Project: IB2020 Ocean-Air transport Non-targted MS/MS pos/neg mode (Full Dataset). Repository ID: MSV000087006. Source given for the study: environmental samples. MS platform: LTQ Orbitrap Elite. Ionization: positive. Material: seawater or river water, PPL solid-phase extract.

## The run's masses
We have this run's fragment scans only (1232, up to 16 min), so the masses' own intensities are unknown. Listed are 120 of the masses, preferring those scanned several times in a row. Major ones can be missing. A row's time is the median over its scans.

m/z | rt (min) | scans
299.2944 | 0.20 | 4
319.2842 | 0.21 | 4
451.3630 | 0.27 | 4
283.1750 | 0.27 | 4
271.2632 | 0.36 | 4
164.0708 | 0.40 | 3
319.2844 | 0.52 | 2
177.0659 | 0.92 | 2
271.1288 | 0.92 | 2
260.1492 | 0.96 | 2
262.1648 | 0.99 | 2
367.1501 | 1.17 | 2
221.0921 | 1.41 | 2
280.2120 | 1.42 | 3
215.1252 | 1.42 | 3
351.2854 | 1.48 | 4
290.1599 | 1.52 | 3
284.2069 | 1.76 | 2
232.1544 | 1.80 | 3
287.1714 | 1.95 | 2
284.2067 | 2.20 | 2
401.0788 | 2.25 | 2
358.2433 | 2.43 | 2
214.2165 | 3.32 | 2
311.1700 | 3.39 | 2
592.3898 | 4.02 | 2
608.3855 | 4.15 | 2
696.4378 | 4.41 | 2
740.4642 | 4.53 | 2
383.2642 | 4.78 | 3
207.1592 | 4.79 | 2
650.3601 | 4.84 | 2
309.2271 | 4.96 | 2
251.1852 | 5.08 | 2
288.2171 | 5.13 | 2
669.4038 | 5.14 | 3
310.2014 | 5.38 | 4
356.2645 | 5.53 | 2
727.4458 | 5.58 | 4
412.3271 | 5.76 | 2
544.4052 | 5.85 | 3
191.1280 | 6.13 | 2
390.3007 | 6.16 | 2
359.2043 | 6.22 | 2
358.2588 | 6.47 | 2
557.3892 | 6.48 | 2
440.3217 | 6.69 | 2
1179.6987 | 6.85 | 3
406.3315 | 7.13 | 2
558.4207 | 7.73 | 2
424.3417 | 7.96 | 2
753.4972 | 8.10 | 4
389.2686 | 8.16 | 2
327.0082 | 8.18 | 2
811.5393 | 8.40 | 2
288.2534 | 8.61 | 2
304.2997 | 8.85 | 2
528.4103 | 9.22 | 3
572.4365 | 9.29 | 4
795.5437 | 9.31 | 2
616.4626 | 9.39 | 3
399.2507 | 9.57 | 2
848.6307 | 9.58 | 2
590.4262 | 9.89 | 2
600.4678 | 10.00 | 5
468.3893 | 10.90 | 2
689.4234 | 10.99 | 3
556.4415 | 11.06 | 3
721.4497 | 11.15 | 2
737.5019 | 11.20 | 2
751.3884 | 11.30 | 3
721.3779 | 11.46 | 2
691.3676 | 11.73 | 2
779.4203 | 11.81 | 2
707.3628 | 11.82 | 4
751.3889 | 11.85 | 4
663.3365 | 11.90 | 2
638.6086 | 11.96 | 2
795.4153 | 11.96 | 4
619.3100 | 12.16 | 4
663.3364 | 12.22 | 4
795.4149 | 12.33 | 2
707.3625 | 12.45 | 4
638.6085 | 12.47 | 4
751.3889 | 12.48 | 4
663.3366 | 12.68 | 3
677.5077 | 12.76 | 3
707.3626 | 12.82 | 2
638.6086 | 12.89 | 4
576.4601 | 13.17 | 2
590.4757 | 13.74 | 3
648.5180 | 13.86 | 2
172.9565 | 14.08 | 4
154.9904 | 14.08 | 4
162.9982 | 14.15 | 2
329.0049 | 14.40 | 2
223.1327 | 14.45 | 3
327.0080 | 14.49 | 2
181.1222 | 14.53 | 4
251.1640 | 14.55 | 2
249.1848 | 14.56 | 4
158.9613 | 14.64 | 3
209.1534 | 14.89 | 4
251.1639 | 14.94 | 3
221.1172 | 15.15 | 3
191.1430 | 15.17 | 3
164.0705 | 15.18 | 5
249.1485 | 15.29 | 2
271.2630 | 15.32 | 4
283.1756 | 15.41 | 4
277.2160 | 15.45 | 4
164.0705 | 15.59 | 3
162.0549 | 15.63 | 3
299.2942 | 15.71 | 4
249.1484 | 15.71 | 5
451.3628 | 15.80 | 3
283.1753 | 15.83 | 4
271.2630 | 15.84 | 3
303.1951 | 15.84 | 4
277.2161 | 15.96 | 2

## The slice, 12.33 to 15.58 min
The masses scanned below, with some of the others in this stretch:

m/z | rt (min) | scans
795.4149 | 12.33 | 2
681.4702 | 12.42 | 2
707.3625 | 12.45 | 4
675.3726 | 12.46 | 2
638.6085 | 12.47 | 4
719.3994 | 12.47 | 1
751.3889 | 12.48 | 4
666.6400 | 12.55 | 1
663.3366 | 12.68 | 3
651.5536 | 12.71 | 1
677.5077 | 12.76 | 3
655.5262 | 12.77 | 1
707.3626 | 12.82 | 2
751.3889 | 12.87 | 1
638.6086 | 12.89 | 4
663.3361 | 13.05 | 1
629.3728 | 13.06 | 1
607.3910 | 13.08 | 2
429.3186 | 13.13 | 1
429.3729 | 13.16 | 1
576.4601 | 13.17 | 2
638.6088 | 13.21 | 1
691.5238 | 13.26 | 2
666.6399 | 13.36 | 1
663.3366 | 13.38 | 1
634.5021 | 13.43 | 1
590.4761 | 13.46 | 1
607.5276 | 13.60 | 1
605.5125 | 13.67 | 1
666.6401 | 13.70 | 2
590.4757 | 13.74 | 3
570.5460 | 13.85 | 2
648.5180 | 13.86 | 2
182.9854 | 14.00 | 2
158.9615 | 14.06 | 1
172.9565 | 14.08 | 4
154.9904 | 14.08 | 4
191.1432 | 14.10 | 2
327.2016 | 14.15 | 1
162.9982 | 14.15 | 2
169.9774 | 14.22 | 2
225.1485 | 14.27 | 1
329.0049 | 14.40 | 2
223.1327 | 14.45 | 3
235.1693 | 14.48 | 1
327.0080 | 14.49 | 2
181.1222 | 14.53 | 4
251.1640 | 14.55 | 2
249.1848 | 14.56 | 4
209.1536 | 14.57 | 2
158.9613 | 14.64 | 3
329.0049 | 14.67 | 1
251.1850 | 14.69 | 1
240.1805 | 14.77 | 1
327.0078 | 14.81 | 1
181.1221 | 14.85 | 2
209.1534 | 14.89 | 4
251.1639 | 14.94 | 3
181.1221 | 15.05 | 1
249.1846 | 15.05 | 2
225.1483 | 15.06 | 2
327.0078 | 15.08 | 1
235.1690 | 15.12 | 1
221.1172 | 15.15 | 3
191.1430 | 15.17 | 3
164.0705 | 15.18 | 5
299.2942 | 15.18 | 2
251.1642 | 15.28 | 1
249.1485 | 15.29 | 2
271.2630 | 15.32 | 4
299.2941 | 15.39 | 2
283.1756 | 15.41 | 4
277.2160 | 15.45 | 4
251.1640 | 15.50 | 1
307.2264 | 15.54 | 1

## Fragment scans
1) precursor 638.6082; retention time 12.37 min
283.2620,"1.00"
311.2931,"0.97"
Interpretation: Ion formula probably C40H80NO4+. Estimated probability 0.85.
Peaks:
311.2931: C20H39O2+
283.2620: C18H35O2+

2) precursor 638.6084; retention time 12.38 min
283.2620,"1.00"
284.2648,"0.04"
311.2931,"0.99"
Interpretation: Ion formula probably C40H80NO4+. Estimated probability 0.85.
Peaks:
311.2931: C20H39O2+
283.2620: C18H35O2+

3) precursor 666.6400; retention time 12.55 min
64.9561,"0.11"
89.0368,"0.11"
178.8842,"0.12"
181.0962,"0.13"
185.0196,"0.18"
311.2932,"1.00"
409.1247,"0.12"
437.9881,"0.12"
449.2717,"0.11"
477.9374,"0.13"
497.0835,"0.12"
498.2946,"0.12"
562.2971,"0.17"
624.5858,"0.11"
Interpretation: Ion formula probably C42H84NO4+.

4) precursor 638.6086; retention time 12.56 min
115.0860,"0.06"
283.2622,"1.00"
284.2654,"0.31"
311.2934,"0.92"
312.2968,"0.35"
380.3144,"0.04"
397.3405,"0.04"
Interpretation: Ion formula probably C40H80NO4+. Estimated probability 0.85.
Peaks:
311.2934: C20H39O2+
283.2622: C18H35O2+

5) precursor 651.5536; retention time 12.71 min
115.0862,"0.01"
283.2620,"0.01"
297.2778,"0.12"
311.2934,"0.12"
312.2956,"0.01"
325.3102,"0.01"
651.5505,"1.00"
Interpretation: Tentative formulas, best first: C38H76NaO6+ 0.10.

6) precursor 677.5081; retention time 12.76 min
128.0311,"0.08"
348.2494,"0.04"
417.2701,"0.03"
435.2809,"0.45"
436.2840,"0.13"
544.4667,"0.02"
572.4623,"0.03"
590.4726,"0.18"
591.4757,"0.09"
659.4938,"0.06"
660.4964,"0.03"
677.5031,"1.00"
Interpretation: C37H70N2NaO7+; most likely C37H70N2O7 as [M+Na]+. No structure assigned. Estimated probability 0.99. Likely class: Carboxylic acids and derivatives.
Candidates for C37H70N2O7 [M+Na]+, with the chance of each:
CC(C)CCCCCCCCCCCC(=O)OC(CCCCCCCCCCCC(C)C)CC(=O)NCC(=O)NC(CO)C(=O)O, p=48%
NAGlySer 15:0/17:0, CCCCCCCCCCCCCCC(=O)OC(CCCCCCCC)CCCCCCCC(=O)NCC(=O)NC(CO)C(=O)O, p=7%
CCCC(C)CCCCCCCCCC(CC(=O)NCC(=O)NC(CO)C(=O)O)OC(=O)CCCCCCCCCCCC(C)C, p=5%
something else, p=40%
Peaks:
677.5031: C37H70N2NaO7+ (precursor)
659.4938: C37H68N2NaO6+ loss of H2O
590.4726: C34H65NNaO5+ loss of C3H5NO2
572.4623: C34H63NNaO4+
544.4667: C33H63NNaO3+
435.2809: C22H40N2NaO5+
417.2701: C22H38N2NaO4+
348.2494: C19H35NNaO3+
128.0311: C3H7NNaO3+

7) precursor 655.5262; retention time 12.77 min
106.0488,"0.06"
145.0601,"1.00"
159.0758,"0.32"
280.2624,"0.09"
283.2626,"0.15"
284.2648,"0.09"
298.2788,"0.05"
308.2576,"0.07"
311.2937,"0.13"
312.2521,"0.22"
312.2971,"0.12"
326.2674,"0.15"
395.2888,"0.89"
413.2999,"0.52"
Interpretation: Comes out with scan 6, and the two masses fit one molecule, C37H70N2O7, as [M+Na]+ there and [M+H]+ here. Tentatively CC(C)CCCCCCCCCCCC(=O)OC(CCCCCCCCCCCC(C)C)CC(=O)NCC(=O)NC(CO)C(=O)O or a related isomer (C37H70N2O7, [M+H]+). Estimated probability 0.52. Likely class: Carboxylic acids and derivatives.
Candidates for C37H70N2O7 [M+H]+, with the chance of each:
CC(C)CCCCCCCCCCCC(=O)OC(CCCCCCCCCCCC(C)C)CC(=O)NCC(=O)NC(CO)C(=O)O, p=29%
NAGlySer 15:0/17:0, CCCCCCCCCCCCCCC(=O)OC(CCCCCCCC)CCCCCCCC(=O)NCC(=O)NC(CO)C(=O)O, p=6%
something else, p=65%
Peaks:
413.2999: C22H41N2O5+
395.2888: C22H39N2O4+
326.2674: C19H36NO3+
312.2521: C18H34NO3+
311.2937: C20H39O2+
308.2576: C19H34NO2+
283.2626: C18H35O2+
280.2624: C18H34NO+
159.0758: C6H11N2O3+
145.0601: C5H9N2O3+
106.0488: C3H8NO3+

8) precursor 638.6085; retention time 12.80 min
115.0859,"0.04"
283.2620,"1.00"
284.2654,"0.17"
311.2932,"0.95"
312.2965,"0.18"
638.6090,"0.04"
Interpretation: Ion formula probably C40H80NO4+. Estimated probability 0.85.
Peaks:
638.6090: C40H80NO4+ (precursor)
311.2932: C20H39O2+
283.2620: C18H35O2+

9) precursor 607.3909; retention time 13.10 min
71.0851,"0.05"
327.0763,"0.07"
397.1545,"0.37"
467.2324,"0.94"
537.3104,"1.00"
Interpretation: C38H56O4P+; most likely C38H55O4P as [M+H]+. No structure assigned. Estimated probability 0.88. Likely class: Organic phosphoric acids and derivatives.
Candidates for C38H55O4P [M+H]+, with the chance of each:
CCC(C)(C)c1ccc(OP(=O)(Oc2ccccc2)Oc2ccc(C(C)(C)CC)cc2C(C)(C)CC)c(C(C)(C)CC)c1 (in silico), p=10%
CCC(C)(C)c1ccc(OP(=O)(Oc2ccc(C(C)(C)CC)cc2)Oc2ccc(C(C)(C)CC)cc2C(C)(C)CC)cc1 (in silico), p=6%
something else, p=84%
Peaks:
537.3104: C33H46O4P+ loss of C5H10
467.2324: C28H36O4P+
397.1545: C23H26O4P+
327.0763: C18H16O4P+
71.0851: C5H11+

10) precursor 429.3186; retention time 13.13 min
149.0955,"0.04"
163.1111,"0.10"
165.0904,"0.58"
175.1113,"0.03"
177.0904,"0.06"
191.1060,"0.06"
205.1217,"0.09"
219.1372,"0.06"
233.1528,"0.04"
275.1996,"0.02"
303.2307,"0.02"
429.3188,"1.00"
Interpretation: By mass alone: 165.0904 C10H13O2+, 163.1111 C11H15O+, 149.0955 C10H13O+.

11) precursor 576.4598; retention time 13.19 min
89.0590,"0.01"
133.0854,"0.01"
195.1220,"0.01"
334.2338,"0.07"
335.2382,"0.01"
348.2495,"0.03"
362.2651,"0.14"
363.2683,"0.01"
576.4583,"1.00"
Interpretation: C33H63NNaO5+; most likely C33H63NO5 as [M+Na]+. No structure assigned. Estimated probability 0.93. Likely class: Carboxylic acids and derivatives.
Candidates for C33H63NO5 [M+Na]+, with the chance of each:
NAGly 15:0/16:0, CCCCCCCCCCCCCCC(=O)OC(CCCCCCCC)CCCCCCC(=O)NCC(=O)O, p=19%
Topostin B-553, CCCCCCCCCCCCCC(CC(=O)NCC(=O)O)OC(=O)CCCCCCCCCCCC(C)C, p=6%
CC(C)CCCCCCCCCCCC(=O)OC(CCCCCCCCCCC(C)C)CC(=O)NCC(=O)O, p=3%
something else, p=72%
Peaks:
576.4583: C33H63NNaO5+ (precursor)
362.2651: C20H37NNaO3+
348.2495: C19H35NNaO3+
334.2338: C18H33NNaO3+
195.1220: C8H19O5+

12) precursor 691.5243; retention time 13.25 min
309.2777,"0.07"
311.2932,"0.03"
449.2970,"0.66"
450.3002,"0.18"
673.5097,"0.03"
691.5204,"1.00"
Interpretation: C38H72N2NaO7+; most likely C38H72N2O7 as [M+Na]+. No structure assigned. Estimated probability 0.92.
Candidates for C38H72N2O7 [M+Na]+, with the chance of each:
CC(C)CCCCCCCCCCCC(=O)OC(CCCCCCCCCCCC(C)C)CC(=O)NCCC(=O)NC(CO)C(=O)O, p=10%
COC(=O)C(CO)NC(=O)CNC(=O)CC(CCCCCCCCCCCC(C)C)OC(=O)CCCCCCCCCCCC(C)C (in silico), p=10%
CC(C)CCCCCCCCCCCC(=O)OC(CCCCCCCCCCCC(C)C)CC(=O)NCC(=O)NC(C(=O)O)C(C)O, p=4%
CC(C)CCCCCCCCCCCCC(CC(=O)NCC(=O)NC(CO)C(=O)O)OC(=O)CCCCCCCCCCCC(C)C (in silico), p=3%
something else, p=73%
Peaks:
691.5204: C38H72N2NaO7+ (precursor)
673.5097: C38H70N2NaO6+ loss of H2O
449.2970: C23H42N2NaO5+
311.2932: C20H39O2+
309.2777: C20H37O2+

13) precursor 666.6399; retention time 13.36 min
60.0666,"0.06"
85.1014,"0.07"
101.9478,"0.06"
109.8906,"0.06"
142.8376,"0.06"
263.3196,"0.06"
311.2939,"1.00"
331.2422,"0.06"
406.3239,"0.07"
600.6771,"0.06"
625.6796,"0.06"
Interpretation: The ion is C42H84NO4+. Estimated probability 0.90. Likely class: Fatty Acyls.
Candidates for C42H84NO4 [M]+, with the chance of each:
dimethylbis[2-(octadecanoyloxy)ethyl]azanium, CCCCCCCCCCCCCCCCCC(=O)OCC[N+](C)(C)CCOC(=O)CCCCCCCCCCCCCCCCC, p=27%
something else, p=73%
Peaks:
311.2939: C20H39O2+
85.1014: C6H13+

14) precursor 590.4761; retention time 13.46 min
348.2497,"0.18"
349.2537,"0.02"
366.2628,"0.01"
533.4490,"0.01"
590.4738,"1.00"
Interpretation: C34H65NNaO5+; most likely C34H65NO5 as [M+Na]+. No structure assigned. Estimated probability 0.99. Likely class: Carboxylic acids and derivatives.
Candidates for C34H65NO5 [M+Na]+, with the chance of each:
CC(C)CCCCCCCCCCCC(=O)OC(CCCCCCCCCCCC(C)C)CC(=O)NCC(=O)O, p=49%
NAGly 15:0/17:0, CCCCCCCCCCCCCCC(=O)OC(CCCCCCCC)CCCCCCCC(=O)NCC(=O)O, p=16%
CCCCCCCCCCCCCCC(CC(=O)NCC(=O)O)OC(=O)CCCCCCCCCCCC(C)C, p=5%
something else, p=30%
Peaks:
590.4738: C34H65NNaO5+ (precursor)
366.2628: C21H36NO4+
348.2497: C19H35NNaO3+

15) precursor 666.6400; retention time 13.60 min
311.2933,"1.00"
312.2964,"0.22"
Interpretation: Ion formula probably C42H84NO4+. This scan alone may not settle the call. Estimated probability 0.79.
Candidates for C42H84NO4 [M]+, with the chance of each:
dimethylbis[2-(octadecanoyloxy)ethyl]azanium, CCCCCCCCCCCCCCCCCC(=O)OCC[N+](C)(C)CCOC(=O)CCCCCCCCCCCCCCCCC, p=13%
something else, p=87%
Peaks:
311.2933: C20H39O2+

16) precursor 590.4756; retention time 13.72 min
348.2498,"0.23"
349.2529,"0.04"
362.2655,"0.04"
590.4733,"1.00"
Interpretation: C34H65NNaO5+; most likely C34H65NO5 as [M+Na]+. No structure assigned. Estimated probability 0.99. Likely class: Carboxylic acids and derivatives.
Peaks:
590.4733: C34H65NNaO5+ (precursor)
362.2655: C20H37NNaO3+
348.2498: C19H35NNaO3+

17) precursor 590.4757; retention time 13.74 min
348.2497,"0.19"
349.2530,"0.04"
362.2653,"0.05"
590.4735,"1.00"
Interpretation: C34H65NNaO5+; most likely C34H65NO5 as [M+Na]+. No structure assigned. Estimated probability 0.99. Likely class: Carboxylic acids and derivatives.
Peaks:
590.4735: C34H65NNaO5+ (precursor)
362.2653: C20H37NNaO3+
348.2497: C19H35NNaO3+

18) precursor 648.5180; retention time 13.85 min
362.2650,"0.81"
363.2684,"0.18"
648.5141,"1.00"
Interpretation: Ion formula probably C37H71NNaO6+. Estimated probability 0.52.
Peaks:
648.5141: C37H71NNaO6+ (precursor)
362.2650: C20H37NNaO3+

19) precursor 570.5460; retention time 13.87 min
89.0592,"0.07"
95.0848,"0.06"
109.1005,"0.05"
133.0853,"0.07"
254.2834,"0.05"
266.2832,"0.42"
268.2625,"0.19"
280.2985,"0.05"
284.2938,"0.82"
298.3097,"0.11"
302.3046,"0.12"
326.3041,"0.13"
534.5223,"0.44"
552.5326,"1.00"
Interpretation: C35H72NO4+; most likely C35H71NO4 as [M+H]+. No structure assigned. Estimated probability 0.99. Likely class: Sphingolipids.
Peaks:
552.5326: C35H70NO3+ loss of H2O
534.5223: C35H68NO2+ loss of 2 H2O
326.3041: C20H40NO2+
302.3046: C18H40NO2+
298.3097: C19H40NO+
284.2938: C18H38NO+
280.2985: C19H38N+
268.2625: C17H34NO+
266.2832: C18H36N+
254.2834: C17H36N+
109.1005: C8H13+
95.0848: C7H11+

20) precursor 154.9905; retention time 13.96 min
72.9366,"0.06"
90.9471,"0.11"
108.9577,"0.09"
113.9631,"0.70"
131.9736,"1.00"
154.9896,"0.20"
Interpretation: Reads as inorganic or metal-containing ion. Estimated probability 0.80.

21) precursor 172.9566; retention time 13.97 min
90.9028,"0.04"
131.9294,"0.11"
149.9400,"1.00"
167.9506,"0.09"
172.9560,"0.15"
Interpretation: Reads as inorganic or metal-containing ion. Estimated probability 0.80.

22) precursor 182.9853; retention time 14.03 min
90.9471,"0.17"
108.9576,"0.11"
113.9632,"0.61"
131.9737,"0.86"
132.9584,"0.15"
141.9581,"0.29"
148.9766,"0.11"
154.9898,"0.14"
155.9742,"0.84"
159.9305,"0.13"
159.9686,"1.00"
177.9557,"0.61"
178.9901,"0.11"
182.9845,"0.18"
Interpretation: Reads as inorganic or metal-containing ion. Estimated probability 0.80.

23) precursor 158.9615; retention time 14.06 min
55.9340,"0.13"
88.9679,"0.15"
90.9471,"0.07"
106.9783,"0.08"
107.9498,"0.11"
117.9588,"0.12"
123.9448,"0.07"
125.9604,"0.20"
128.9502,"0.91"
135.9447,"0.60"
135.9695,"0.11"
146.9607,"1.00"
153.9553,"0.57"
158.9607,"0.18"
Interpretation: Reads as salt cluster ion. Estimated probability 0.80.

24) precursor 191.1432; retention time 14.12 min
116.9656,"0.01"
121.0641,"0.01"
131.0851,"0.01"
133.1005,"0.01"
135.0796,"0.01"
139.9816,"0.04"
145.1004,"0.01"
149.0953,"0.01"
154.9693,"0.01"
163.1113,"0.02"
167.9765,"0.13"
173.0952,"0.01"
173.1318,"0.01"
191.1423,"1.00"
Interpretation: The ion is C13H19O+.

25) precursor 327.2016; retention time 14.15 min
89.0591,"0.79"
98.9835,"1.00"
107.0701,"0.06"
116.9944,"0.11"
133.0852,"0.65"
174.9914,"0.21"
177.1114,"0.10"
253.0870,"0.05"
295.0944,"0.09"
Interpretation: The ion is C14H31O8+. Estimated probability 1.00. Likely class: Organooxygen compounds.
Peaks:
177.1114: C8H17O4+
133.0852: C6H13O3+
107.0701: C4H11O3+
89.0591: C4H9O2+

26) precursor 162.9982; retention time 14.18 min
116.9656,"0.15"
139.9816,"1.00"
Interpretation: Reads as inorganic or metal-containing ion. Estimated probability 0.80.

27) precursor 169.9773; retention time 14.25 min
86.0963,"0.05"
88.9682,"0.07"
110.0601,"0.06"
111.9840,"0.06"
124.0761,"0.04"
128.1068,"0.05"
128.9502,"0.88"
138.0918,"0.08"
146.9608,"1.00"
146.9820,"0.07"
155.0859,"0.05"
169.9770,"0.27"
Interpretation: Reads as inorganic or metal-containing ion. This scan alone may not settle the call. Estimated probability 0.78.

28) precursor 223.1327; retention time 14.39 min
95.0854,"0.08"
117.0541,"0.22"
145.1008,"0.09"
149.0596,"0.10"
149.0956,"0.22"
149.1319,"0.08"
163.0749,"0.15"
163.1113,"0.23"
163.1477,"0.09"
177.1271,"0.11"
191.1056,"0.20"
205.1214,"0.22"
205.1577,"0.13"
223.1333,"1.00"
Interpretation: The ion is C13H19O3+. Estimated probability 0.99.
Peaks:
223.1333: C13H19O3+ (precursor)
205.1214: C13H17O2+ loss of H2O
191.1056: C12H15O2+ loss of CH4O
177.1271: C12H17O+ loss of CH2O2
163.1113: C11H15O+ loss of C2H4O2
163.0749: C10H11O2+ loss of C3H8O
149.1319: C11H17+ loss of C2H2O3
149.0956: C10H13O+ loss of C3H6O2
149.0596: C9H9O2+ loss of C4H10O
145.1008: C11H13+ loss of C2H6O3
117.0541: C5H9O3+
95.0854: C7H11+

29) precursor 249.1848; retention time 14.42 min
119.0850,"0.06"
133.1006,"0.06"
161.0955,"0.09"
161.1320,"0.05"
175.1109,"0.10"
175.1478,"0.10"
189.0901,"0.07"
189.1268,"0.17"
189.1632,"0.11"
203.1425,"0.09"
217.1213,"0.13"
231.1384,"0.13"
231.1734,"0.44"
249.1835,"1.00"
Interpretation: The ion is C16H25O2+. Estimated probability 0.99.
Peaks:
249.1835: C16H25O2+ (precursor)
231.1734: C16H23O+ loss of H2O
203.1425: C14H19O+ loss of C2H6O
189.1632: C14H21+ loss of C2H4O2
189.1268: C13H17O+ loss of C3H8O
175.1478: C13H19+ loss of C3H6O2
175.1109: C12H15O+ loss of C4H10O
161.1320: C12H17+ loss of C4H8O2
161.0955: C11H13O+ loss of C5H12O
133.1006: C10H13+
119.0850: C9H11+

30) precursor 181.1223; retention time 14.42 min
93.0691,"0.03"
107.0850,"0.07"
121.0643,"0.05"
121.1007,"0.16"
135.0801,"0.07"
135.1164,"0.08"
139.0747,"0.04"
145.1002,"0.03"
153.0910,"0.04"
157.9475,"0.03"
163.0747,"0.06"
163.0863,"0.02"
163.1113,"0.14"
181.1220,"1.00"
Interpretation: The ion is C11H17O2+. Estimated probability 1.00.
Peaks:
181.1220: C11H17O2+ (precursor)
163.1113: C11H15O+ loss of H2O
153.0910: C9H13O2+ loss of C2H4
145.1002: C11H13+ loss of 2 H2O
139.0747: C8H11O2+ loss of C3H6
135.1164: C10H15+ loss of CH2O2
135.0801: C9H11O+ loss of C2H6O
121.1007: C9H13+ loss of C2H4O2
121.0643: C8H9O+ loss of C3H8O
107.0850: C8H11+ loss of C3H6O2
93.0691: C7H9+ loss of C4H8O2

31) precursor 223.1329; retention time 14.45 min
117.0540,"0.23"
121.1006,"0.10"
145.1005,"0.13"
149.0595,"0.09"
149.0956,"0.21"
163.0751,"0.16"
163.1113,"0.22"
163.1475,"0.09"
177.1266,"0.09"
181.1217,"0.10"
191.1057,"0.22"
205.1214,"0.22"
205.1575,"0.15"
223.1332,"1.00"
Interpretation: The ion is C13H19O3+. Estimated probability 0.99.
Peaks:
223.1332: C13H19O3+ (precursor)
205.1214: C13H17O2+ loss of H2O
191.1057: C12H15O2+ loss of CH4O
181.1217: C11H17O2+ loss of C2H2O
177.1266: C12H17O+ loss of CH2O2
163.1113: C11H15O+ loss of C2H4O2
163.0751: C10H11O2+ loss of C3H8O
149.0956: C10H13O+ loss of C3H6O2
149.0595: C9H9O2+ loss of C4H10O
145.1005: C11H13+ loss of C2H6O3
121.1006: C9H13+
117.0540: C5H9O3+

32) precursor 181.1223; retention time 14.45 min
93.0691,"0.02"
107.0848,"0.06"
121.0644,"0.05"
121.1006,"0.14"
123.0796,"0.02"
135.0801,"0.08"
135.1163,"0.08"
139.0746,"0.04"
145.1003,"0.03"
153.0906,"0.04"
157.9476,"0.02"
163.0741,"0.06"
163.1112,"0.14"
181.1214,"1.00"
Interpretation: The ion is C11H17O2+. Estimated probability 1.00.
Peaks:
181.1214: C11H17O2+ (precursor)
163.1112: C11H15O+ loss of H2O
153.0906: C9H13O2+ loss of C2H4
145.1003: C11H13+ loss of 2 H2O
139.0746: C8H11O2+ loss of C3H6
135.1163: C10H15+ loss of CH2O2
135.0801: C9H11O+ loss of C2H6O
123.0796: C8H11O+ loss of C3H6O
121.1006: C9H13+ loss of C2H4O2
121.0644: C8H9O+ loss of C3H8O
107.0848: C8H11+ loss of C3H6O2
93.0691: C7H9+ loss of C4H8O2

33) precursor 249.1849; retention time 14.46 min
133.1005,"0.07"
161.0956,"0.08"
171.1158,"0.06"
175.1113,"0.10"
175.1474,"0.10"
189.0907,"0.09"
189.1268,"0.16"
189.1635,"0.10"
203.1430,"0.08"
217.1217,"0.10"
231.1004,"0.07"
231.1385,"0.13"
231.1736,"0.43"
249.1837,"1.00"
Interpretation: The ion is C16H25O2+. Estimated probability 0.99.
Peaks:
249.1837: C16H25O2+ (precursor)
231.1736: C16H23O+ loss of H2O
203.1430: C14H19O+ loss of C2H6O
189.1635: C14H21+ loss of C2H4O2
189.1268: C13H17O+ loss of C3H8O
175.1474: C13H19+ loss of C3H6O2
175.1113: C12H15O+ loss of C4H10O
171.1158: C13H15+
161.0956: C11H13O+ loss of C5H12O
133.1005: C10H13+

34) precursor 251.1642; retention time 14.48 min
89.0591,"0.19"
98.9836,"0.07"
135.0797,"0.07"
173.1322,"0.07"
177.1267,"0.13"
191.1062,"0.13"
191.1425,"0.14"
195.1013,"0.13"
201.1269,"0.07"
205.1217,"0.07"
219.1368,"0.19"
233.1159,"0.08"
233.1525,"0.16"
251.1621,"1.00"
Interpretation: The ion is C15H23O3+. Estimated probability 1.00.
Peaks:
251.1621: C15H23O3+ (precursor)
233.1525: C15H21O2+ loss of H2O
219.1368: C14H19O2+ loss of CH4O
205.1217: C13H17O2+ loss of C2H6O
201.1269: C14H17O+
195.1013: C11H15O3+ loss of C4H8
191.1425: C13H19O+ loss of C2H4O2
191.1062: C12H15O2+ loss of C3H8O
177.1267: C12H17O+ loss of C3H6O2
173.1322: C13H17+ loss of C2H6O3
135.0797: C9H11O+

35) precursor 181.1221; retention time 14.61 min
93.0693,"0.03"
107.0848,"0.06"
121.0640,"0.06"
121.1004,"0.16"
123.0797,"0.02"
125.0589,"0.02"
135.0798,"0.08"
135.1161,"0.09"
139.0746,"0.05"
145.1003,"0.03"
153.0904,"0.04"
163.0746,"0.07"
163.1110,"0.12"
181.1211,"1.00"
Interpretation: The ion is C11H17O2+. Estimated probability 1.00.
Peaks:
181.1211: C11H17O2+ (precursor)
163.1110: C11H15O+ loss of H2O
153.0904: C9H13O2+ loss of C2H4
145.1003: C11H13+ loss of 2 H2O
139.0746: C8H11O2+ loss of C3H6
135.1161: C10H15+ loss of CH2O2
135.0798: C9H11O+ loss of C2H6O
125.0589: C7H9O2+ loss of C4H8
123.0797: C8H11O+ loss of C3H6O
121.1004: C9H13+ loss of C2H4O2
121.0640: C8H9O+ loss of C3H8O
107.0848: C8H11+ loss of C3H6O2
93.0693: C7H9+ loss of C4H8O2

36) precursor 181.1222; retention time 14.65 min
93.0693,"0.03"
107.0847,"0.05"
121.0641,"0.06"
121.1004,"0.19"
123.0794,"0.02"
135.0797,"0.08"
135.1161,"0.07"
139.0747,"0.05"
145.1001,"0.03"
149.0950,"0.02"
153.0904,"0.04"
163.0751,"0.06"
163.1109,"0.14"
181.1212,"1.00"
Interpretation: The ion is C11H17O2+. Estimated probability 1.00.
Peaks:
181.1212: C11H17O2+ (precursor)
163.1109: C11H15O+ loss of H2O
153.0904: C9H13O2+ loss of C2H4
149.0950: C10H13O+ loss of CH4O
145.1001: C11H13+ loss of 2 H2O
139.0747: C8H11O2+ loss of C3H6
135.1161: C10H15+ loss of CH2O2
135.0797: C9H11O+ loss of C2H6O
123.0794: C8H11O+ loss of C3H6O
121.1004: C9H13+ loss of C2H4O2
121.0641: C8H9O+ loss of C3H8O
107.0847: C8H11+ loss of C3H6O2
93.0693: C7H9+ loss of C4H8O2

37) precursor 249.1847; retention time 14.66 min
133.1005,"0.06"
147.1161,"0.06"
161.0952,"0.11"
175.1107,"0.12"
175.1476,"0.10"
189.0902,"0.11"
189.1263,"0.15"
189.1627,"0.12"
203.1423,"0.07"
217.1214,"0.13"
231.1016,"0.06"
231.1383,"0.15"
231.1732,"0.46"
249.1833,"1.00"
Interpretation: The ion is C16H25O2+. Estimated probability 0.99.
Peaks:
249.1833: C16H25O2+ (precursor)
231.1732: C16H23O+ loss of H2O
203.1423: C14H19O+ loss of C2H6O
189.1627: C14H21+ loss of C2H4O2
189.1263: C13H17O+ loss of C3H8O
175.1476: C13H19+ loss of C3H6O2
175.1107: C12H15O+ loss of C4H10O
161.0952: C11H13O+ loss of C5H12O
147.1161: C11H15+
133.1005: C10H13+

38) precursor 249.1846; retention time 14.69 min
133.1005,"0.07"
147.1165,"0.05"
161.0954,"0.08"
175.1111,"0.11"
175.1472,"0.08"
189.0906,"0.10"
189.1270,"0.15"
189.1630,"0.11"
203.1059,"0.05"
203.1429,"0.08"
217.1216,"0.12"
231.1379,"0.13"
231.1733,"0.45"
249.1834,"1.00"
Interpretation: The ion is C16H25O2+. Estimated probability 0.99.
Peaks:
249.1834: C16H25O2+ (precursor)
231.1733: C16H23O+ loss of H2O
203.1429: C14H19O+ loss of C2H6O
189.1630: C14H21+ loss of C2H4O2
189.1270: C13H17O+ loss of C3H8O
175.1472: C13H19+ loss of C3H6O2
175.1111: C12H15O+ loss of C4H10O
161.0954: C11H13O+ loss of C5H12O
147.1165: C11H15+
133.1005: C10H13+

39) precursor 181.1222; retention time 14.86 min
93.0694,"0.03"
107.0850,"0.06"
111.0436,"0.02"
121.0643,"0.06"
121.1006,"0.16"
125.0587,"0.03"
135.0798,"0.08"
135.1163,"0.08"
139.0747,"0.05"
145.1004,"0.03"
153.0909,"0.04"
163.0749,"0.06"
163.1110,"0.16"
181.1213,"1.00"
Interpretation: The ion is C11H17O2+. Estimated probability 1.00.
Candidates for C11H16O2 [M+H]+, with the chance of each:
Dihydroactinidiolide, CC1(C)CCCC2(C)OC(=O)C=C12, p=22%
4,4-dimethyl-2-(2-oxopropyl)cyclohex-2-en-1-one, CC(=O)CC1=CC(C)(C)CCC1=O, p=3%
something else, p=75%
Peaks:
181.1213: C11H17O2+ (precursor)
163.1110: C11H15O+ loss of H2O
153.0909: C9H13O2+ loss of C2H4
145.1004: C11H13+ loss of 2 H2O
139.0747: C8H11O2+ loss of C3H6
135.1163: C10H15+ loss of CH2O2
135.0798: C9H11O+ loss of C2H6O
125.0587: C7H9O2+ loss of C4H8
121.1006: C9H13+ loss of C2H4O2
121.0643: C8H9O+ loss of C3H8O
111.0436: C6H7O2+ loss of C5H10
107.0850: C8H11+ loss of C3H6O2
93.0694: C7H9+ loss of C4H8O2

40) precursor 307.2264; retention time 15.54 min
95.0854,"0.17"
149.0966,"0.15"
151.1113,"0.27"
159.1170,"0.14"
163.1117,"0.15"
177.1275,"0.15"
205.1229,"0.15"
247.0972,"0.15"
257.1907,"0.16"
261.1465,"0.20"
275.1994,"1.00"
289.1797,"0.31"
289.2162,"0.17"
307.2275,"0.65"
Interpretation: Mass differences fit CH4O to 275.1994. By mass alone: 151.1113 C10H15O+, 95.0854 C7H11+.

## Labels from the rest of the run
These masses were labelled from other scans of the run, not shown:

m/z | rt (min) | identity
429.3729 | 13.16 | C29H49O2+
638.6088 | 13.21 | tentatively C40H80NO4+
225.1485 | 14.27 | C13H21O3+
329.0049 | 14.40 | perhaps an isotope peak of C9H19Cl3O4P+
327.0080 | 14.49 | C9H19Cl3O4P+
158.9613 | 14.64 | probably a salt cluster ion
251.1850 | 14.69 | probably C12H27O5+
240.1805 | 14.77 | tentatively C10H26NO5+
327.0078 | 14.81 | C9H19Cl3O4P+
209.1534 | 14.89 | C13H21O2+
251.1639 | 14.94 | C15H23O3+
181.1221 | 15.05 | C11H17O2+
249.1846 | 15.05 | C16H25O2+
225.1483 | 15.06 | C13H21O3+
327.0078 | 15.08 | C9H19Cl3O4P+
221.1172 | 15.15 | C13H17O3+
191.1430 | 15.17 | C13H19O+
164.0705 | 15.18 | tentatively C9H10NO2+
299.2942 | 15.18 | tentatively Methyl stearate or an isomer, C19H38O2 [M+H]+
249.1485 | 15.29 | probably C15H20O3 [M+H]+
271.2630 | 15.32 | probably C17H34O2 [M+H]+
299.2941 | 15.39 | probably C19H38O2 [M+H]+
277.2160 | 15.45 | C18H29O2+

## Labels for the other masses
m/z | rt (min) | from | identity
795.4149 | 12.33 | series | probably an ethoxylated polymer, one of a series 44.026 Da apart in neutral mass
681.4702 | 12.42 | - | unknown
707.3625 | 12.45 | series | probably an ethoxylated polymer, one of a series 44.026 Da apart in neutral mass
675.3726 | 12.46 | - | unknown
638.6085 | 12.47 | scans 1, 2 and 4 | tentatively C40H80NO4+
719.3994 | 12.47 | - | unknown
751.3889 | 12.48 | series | probably an ethoxylated polymer, one of a series 44.026 Da apart in neutral mass
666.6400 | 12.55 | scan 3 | tentatively C42H84NO4+
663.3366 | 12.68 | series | probably an ethoxylated polymer, one of a series 44.026 Da apart in neutral mass
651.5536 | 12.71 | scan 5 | unknown
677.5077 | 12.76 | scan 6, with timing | probably [M+Na]+ of the molecule that gives 655.5262 (C37H70N2O7)
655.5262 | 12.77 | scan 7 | tentatively CC(C)CCCCCCCCCCCC(=O)OC(CCCCCCCCCCCC(C)C)CC(=O)NCC(=O)NC(CO)C(=O)O or an isomer, C37H70N2O7 [M+H]+
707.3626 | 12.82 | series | probably an ethoxylated polymer, one of a series 44.026 Da apart in neutral mass
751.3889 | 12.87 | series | probably an ethoxylated polymer, one of a series 44.026 Da apart in neutral mass
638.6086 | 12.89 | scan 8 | tentatively C40H80NO4+
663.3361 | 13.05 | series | probably an ethoxylated polymer, one of a series 44.026 Da apart in neutral mass
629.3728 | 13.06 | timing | probably [M+Na]+ of the molecule that gives 607.3910 (C38H55O4P)
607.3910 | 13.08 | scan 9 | probably C38H55O4P [M+H]+
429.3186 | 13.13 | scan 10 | unknown
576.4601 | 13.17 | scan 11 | probably C33H63NO5 [M+Na]+
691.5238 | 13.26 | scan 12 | probably C38H72N2O7 [M+Na]+
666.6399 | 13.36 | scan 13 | C42H84NO4+
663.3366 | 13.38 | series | probably an ethoxylated polymer, one of a series 44.026 Da apart in neutral mass
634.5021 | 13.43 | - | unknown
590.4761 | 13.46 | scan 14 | probably C34H65NO5 [M+Na]+
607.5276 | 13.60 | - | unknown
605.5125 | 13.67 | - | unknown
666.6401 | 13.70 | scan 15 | tentatively C42H84NO4+
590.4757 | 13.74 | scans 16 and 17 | probably C34H65NO5 [M+Na]+
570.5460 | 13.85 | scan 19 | probably C35H71NO4 [M+H]+
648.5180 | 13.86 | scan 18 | tentatively C37H71NNaO6+
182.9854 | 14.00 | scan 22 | probably an inorganic or metal-containing ion
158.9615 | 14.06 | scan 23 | probably a salt cluster ion
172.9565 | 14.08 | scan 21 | probably an inorganic or metal-containing ion
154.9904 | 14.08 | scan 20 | probably an inorganic or metal-containing ion
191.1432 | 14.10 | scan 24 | probably C13H19O+
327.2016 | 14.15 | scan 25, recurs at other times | C14H31O8+ (perhaps background, or a peak's tail)
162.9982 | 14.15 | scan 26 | probably an inorganic or metal-containing ion
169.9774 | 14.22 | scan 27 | probably an inorganic or metal-containing ion
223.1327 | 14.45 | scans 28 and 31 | C13H19O3+
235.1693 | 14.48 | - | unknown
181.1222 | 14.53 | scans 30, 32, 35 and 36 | C11H17O2+
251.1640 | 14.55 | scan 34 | C15H23O3+
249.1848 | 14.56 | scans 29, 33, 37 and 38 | C16H25O2+
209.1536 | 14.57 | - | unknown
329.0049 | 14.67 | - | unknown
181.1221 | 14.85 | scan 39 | C11H17O2+
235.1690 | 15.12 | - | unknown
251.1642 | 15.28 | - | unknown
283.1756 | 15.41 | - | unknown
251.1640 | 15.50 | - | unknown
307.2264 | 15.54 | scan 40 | unknown

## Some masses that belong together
- At 12.77 min, 2 masses probably come from one molecule, tentatively CC(C)CCCCCCCCCCCC(=O)OC(CCCCCCCCCCCC(C)C)CC(=O)NCC(=O)NC(CO)C(=O)O or an isomer (C37H70N2O7): 655.5262 [M+H]+ and 677.5077 [M+Na]+.
- At 13.08 min, 2 masses probably come from one molecule, C38H55O4P: 607.3910 [M+H]+ and 629.3728 [M+Na]+.